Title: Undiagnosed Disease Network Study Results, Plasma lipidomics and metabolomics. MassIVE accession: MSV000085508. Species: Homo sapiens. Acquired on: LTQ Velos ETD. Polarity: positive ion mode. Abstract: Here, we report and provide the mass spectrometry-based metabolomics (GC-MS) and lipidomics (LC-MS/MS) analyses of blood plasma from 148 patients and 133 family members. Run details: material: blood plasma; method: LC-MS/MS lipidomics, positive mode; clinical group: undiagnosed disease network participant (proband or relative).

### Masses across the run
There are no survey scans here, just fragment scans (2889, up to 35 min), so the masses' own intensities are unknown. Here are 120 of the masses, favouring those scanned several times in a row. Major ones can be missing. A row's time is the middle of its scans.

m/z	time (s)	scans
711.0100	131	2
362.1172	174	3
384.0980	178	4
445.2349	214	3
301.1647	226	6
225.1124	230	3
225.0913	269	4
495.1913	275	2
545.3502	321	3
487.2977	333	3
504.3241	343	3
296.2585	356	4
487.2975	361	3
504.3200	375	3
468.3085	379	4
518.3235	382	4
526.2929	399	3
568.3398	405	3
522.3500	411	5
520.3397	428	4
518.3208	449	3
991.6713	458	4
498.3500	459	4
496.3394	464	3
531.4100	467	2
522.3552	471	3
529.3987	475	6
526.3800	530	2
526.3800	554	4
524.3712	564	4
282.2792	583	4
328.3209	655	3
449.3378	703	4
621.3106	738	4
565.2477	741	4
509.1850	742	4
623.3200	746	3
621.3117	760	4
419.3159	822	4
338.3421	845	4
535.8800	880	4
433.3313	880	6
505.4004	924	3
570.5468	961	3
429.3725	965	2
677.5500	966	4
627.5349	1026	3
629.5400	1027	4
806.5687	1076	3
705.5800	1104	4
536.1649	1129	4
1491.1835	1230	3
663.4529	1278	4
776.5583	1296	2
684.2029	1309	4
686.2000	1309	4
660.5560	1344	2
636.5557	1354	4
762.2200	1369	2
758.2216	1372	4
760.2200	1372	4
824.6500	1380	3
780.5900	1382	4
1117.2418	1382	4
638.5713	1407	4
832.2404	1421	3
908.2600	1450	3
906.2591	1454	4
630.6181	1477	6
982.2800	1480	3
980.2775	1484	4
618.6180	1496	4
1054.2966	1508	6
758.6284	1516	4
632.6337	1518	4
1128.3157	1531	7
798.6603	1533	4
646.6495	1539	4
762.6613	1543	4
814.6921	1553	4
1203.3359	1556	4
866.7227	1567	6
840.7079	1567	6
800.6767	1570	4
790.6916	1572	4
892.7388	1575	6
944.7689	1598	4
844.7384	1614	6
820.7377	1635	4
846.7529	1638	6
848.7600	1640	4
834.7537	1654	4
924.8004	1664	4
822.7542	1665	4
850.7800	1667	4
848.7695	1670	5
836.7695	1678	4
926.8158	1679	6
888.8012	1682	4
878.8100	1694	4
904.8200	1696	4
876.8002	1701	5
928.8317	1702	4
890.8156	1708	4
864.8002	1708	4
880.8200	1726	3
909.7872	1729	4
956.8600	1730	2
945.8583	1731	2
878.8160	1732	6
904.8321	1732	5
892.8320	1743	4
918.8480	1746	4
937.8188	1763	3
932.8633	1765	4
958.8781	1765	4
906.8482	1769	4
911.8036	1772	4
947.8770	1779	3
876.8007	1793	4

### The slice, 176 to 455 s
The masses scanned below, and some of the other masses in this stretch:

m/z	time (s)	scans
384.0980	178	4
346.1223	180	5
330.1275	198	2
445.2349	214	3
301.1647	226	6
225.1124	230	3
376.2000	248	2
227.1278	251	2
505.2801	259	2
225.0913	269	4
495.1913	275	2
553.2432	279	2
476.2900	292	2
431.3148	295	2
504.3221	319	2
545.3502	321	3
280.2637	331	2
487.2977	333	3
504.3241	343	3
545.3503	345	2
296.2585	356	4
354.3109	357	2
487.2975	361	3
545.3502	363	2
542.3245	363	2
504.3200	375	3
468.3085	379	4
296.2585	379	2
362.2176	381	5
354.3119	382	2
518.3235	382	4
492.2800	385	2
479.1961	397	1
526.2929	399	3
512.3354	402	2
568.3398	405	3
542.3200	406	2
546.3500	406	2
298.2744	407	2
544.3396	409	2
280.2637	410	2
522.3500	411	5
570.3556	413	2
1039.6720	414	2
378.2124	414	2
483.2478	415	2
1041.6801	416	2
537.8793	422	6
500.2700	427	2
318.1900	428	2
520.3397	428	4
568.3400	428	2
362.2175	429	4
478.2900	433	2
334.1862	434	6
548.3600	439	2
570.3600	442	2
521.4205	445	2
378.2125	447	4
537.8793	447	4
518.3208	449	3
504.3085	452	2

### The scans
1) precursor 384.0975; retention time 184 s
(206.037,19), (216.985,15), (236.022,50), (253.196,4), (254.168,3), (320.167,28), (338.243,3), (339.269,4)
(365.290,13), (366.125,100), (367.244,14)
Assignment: Composition C17H19N3NaO4S+; not identified further. A better scan would help confirm this.

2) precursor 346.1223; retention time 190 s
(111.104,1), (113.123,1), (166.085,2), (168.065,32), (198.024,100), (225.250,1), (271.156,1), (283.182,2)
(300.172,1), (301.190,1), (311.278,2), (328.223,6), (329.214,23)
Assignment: Best ion formula, uncertain: C17H20N3O3S+.
Peaks: 168.065: C8H10NO3+; 198.024: C11H6N2S+•

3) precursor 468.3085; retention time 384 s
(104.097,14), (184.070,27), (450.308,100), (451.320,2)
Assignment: Composition C22H47NO7P+; not identified further. Much of the strong signal is not assigned to this ion.

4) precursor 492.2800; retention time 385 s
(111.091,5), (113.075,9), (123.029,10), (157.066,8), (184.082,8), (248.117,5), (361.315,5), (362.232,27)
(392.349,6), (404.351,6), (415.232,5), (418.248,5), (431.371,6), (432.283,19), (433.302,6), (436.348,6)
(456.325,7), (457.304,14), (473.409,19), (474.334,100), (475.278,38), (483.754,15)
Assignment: Composition C23H42NO10+; not identified further. A better scan would help confirm this.

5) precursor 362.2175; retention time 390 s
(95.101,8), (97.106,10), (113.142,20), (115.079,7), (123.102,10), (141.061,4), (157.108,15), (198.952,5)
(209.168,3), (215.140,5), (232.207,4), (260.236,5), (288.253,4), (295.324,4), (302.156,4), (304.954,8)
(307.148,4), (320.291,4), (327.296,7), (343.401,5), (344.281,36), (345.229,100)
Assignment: Composition C17H32NO7+; not identified further. A better scan would help confirm this.

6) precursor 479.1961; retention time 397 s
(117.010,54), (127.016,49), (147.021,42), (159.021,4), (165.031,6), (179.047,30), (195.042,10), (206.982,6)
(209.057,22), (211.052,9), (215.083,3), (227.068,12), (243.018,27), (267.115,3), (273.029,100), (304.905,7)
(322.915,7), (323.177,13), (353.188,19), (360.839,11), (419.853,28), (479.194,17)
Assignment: C21H37O8P2+; most likely C21H36O8P2 as [M+H]+. No structure assigned.
Possible structures for C21H36O8P2 [M+H]+ (probability): COP(=O)(OC)OCC1(CO)COP(Oc2ccc(C(C)(C)C)cc2C(C)(C)C)OC1 (in silico): 13%; other: 87%
Peaks: 127.016: C2H8O4P+; 147.021: C5H8O3P+; 159.021: C6H8O3P+; 165.031: C5H10O4P+; 179.047: C6H12O4P+; 195.042: C6H12O5P+; 206.982: C2H9O7P2+; 209.057: C7H14O5P+; 211.052: C10H12O3P+; 243.018: C6H13O6P2+; 273.029: C7H15O7P2+; 323.177: C18H28O3P+; 353.188: C19H30O4P+; 479.194: precursor

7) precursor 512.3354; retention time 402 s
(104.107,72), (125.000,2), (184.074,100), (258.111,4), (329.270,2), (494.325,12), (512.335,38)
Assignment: Tentatively the lipid LPC 16:0;O (C24H50NO8P, [M+H]+).
Peaks: 104.107: C5H14NO+; 184.074: C5H15NO4P+; 258.111: C8H21NO6P+; 494.325: C24H49NO7P+ loss of H2O; 512.335: precursor

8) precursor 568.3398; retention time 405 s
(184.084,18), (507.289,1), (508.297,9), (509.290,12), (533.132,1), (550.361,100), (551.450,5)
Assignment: Composition C30H51NO7P+; not identified further. A better scan would help confirm this. Much of the strong signal is not assigned to this ion.

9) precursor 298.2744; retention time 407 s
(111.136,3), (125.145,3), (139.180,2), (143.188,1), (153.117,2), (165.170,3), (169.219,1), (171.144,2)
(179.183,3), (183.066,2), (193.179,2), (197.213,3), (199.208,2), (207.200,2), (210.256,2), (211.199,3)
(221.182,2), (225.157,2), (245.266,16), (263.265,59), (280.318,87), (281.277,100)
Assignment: Composition C18H36NO2+; not identified further. A better scan would help confirm this. Much of the strong signal is not assigned to this ion.

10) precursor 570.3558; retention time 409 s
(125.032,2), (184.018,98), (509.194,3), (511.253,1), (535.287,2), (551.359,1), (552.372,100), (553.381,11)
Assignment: Composition C30H53NO7P+; not identified further. A better scan would help confirm this. Much of the strong signal is not assigned to this ion.

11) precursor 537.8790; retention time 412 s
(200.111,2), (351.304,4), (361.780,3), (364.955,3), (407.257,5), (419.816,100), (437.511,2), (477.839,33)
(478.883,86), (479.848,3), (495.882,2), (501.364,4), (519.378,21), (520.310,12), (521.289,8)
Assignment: Reads as inorganic or metal-containing ion.

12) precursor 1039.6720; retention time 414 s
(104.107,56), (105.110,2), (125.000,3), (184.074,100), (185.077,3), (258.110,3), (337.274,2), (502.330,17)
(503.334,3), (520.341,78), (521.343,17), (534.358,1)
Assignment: Best ion formula, uncertain: C52H101N2O14P2+.
Peaks: 104.107: C5H14NO+; 184.074: C5H15NO4P+

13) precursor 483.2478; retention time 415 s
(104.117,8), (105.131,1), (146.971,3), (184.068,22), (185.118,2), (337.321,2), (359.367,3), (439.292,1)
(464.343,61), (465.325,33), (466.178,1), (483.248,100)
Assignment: Best ion formula, uncertain: C23H41NaO7P+. Another ion of the same compound would help confirm this. Much of the strong signal is not assigned to this ion.

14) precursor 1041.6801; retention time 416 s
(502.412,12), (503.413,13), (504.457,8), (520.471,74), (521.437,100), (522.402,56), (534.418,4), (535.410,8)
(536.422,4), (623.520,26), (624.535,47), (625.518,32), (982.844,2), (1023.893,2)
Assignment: Best ion formula, uncertain: C52H101N2O14P2+. The selected precursor is its M+2 isotope peak.

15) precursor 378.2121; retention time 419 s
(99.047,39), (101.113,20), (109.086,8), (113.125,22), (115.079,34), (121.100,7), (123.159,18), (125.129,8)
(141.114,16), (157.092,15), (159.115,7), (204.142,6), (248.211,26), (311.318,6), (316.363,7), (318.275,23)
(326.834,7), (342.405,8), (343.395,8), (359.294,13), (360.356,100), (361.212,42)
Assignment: Best ion formula, uncertain: C17H32NO8+. The call may need more than this one scan.

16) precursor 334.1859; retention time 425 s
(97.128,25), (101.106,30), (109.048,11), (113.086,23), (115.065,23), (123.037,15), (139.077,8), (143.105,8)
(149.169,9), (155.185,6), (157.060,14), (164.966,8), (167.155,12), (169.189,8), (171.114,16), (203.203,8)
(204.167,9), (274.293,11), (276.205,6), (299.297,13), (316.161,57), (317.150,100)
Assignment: Composition C15H28NO7+; not identified further. A better scan would help confirm this.

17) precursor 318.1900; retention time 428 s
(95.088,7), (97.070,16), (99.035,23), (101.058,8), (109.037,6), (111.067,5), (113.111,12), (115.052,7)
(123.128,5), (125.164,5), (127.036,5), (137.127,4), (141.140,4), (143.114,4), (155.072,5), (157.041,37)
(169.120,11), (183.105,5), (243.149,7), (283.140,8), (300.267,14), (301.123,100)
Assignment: Composition C15H28NO6+; not identified further. A better scan would help confirm this. Much of the strong signal is not assigned to this ion.

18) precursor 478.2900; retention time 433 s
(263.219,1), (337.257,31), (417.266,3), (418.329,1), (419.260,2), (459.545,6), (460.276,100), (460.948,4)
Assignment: Best ion formula, uncertain: C23H45NO7P+. A better scan would help confirm this.

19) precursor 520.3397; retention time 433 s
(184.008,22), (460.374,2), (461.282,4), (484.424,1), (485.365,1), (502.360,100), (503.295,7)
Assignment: Best ion formula, uncertain: C26H51NO7P+. Much of the strong signal is not assigned to this ion.

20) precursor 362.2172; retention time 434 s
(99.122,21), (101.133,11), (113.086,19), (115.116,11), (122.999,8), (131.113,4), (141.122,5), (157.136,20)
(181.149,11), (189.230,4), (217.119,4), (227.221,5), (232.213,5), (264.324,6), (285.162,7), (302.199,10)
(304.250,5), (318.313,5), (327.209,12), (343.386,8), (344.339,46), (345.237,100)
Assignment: Composition C17H32NO7+; not identified further. A better scan would help confirm this.

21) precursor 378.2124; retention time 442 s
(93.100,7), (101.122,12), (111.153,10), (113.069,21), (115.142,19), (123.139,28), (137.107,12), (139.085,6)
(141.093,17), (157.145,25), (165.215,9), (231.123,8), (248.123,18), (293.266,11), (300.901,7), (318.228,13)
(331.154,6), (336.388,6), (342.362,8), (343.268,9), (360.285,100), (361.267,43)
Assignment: Fragments with one fitting formula: 157.145 C7H17N4+, 137.107 C8H13N2+. No formula scored well. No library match.

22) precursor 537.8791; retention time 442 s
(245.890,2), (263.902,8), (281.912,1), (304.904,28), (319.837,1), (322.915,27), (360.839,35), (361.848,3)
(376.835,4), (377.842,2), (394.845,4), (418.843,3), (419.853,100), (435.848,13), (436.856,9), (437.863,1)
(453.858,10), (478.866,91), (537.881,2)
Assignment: Reads as inorganic or metal-containing ion.

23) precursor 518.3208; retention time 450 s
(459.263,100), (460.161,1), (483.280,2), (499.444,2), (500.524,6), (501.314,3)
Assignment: Composition C24H50NNaO7P+; not identified further. A better scan would help confirm this. Much of the strong signal is not assigned to this ion.

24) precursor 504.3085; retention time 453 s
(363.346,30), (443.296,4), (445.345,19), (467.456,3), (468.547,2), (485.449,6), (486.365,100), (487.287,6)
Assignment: Composition C25H47NO7P+; not identified further. A better scan would help confirm this.

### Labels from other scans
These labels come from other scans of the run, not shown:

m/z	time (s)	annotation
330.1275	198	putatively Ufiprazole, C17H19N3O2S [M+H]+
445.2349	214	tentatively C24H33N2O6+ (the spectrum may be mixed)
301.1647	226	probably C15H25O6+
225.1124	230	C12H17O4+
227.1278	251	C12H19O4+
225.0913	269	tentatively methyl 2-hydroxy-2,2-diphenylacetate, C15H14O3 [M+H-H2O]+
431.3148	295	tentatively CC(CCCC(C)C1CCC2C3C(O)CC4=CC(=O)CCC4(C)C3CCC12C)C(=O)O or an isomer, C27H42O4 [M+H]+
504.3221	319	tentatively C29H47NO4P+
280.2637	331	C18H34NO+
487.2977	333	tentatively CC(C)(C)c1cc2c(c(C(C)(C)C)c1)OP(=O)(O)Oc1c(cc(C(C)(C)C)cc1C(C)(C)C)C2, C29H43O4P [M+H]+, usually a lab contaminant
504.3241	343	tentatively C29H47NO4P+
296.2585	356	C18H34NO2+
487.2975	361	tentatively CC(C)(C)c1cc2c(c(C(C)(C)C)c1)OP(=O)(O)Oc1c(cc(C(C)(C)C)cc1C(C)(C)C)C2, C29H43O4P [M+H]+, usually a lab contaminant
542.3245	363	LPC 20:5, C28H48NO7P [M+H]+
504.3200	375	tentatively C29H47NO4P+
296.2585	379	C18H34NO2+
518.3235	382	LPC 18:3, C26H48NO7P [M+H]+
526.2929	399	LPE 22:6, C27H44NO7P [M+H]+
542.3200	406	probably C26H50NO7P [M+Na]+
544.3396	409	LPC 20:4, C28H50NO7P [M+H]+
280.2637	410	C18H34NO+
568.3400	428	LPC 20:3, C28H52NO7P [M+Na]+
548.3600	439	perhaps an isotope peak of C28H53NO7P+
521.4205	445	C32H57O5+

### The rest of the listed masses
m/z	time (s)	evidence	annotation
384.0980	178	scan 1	probably C17H19N3NaO4S+
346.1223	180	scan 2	tentatively C17H20N3O3S+
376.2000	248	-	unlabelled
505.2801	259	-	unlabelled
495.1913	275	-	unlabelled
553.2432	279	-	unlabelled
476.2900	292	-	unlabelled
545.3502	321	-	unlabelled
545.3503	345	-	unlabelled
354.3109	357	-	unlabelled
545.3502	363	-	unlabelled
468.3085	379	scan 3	probably C22H47NO7P+ (the spectrum may be mixed)
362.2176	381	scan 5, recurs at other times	probably C17H32NO7+ (perhaps background, or a peak's tail)
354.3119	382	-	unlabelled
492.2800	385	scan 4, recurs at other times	probably C23H42NO10+ (perhaps background, or a peak's tail)
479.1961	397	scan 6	probably C21H36O8P2 [M+H]+
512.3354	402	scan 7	tentatively LPC 16:0;O, C24H50NO8P [M+H]+
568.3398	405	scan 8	probably C30H51NO7P+ (the spectrum may be mixed)
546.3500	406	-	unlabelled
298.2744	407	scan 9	probably C18H36NO2+ (the spectrum may be mixed)
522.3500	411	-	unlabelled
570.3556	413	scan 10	probably C30H53NO7P+ (the spectrum may be mixed)
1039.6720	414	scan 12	tentatively C52H101N2O14P2+
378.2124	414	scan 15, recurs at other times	tentatively C17H32NO8+ (perhaps background, or a peak's tail)
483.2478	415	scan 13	tentatively C23H41NaO7P+ (the spectrum may be mixed)
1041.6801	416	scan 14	perhaps an isotope peak of C52H101N2O14P2+
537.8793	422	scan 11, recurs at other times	probably an inorganic or metal-containing ion (perhaps background, or a peak's tail)
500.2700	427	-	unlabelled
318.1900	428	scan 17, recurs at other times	probably C15H28NO6+ (the spectrum may be mixed) (perhaps background, or a peak's tail)
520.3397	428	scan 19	tentatively C26H51NO7P+ (the spectrum may be mixed)
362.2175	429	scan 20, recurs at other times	probably C17H32NO7+ (perhaps background, or a peak's tail)
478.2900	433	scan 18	tentatively C23H45NO7P+
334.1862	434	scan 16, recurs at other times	probably C15H28NO7+ (perhaps background, or a peak's tail)
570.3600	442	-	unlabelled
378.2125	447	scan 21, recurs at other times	unlabelled (perhaps background, or a peak's tail)
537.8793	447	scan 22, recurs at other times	probably an inorganic or metal-containing ion (perhaps background, or a peak's tail)
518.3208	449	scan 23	probably C24H50NNaO7P+ (the spectrum may be mixed)
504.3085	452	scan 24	probably C25H47NO7P+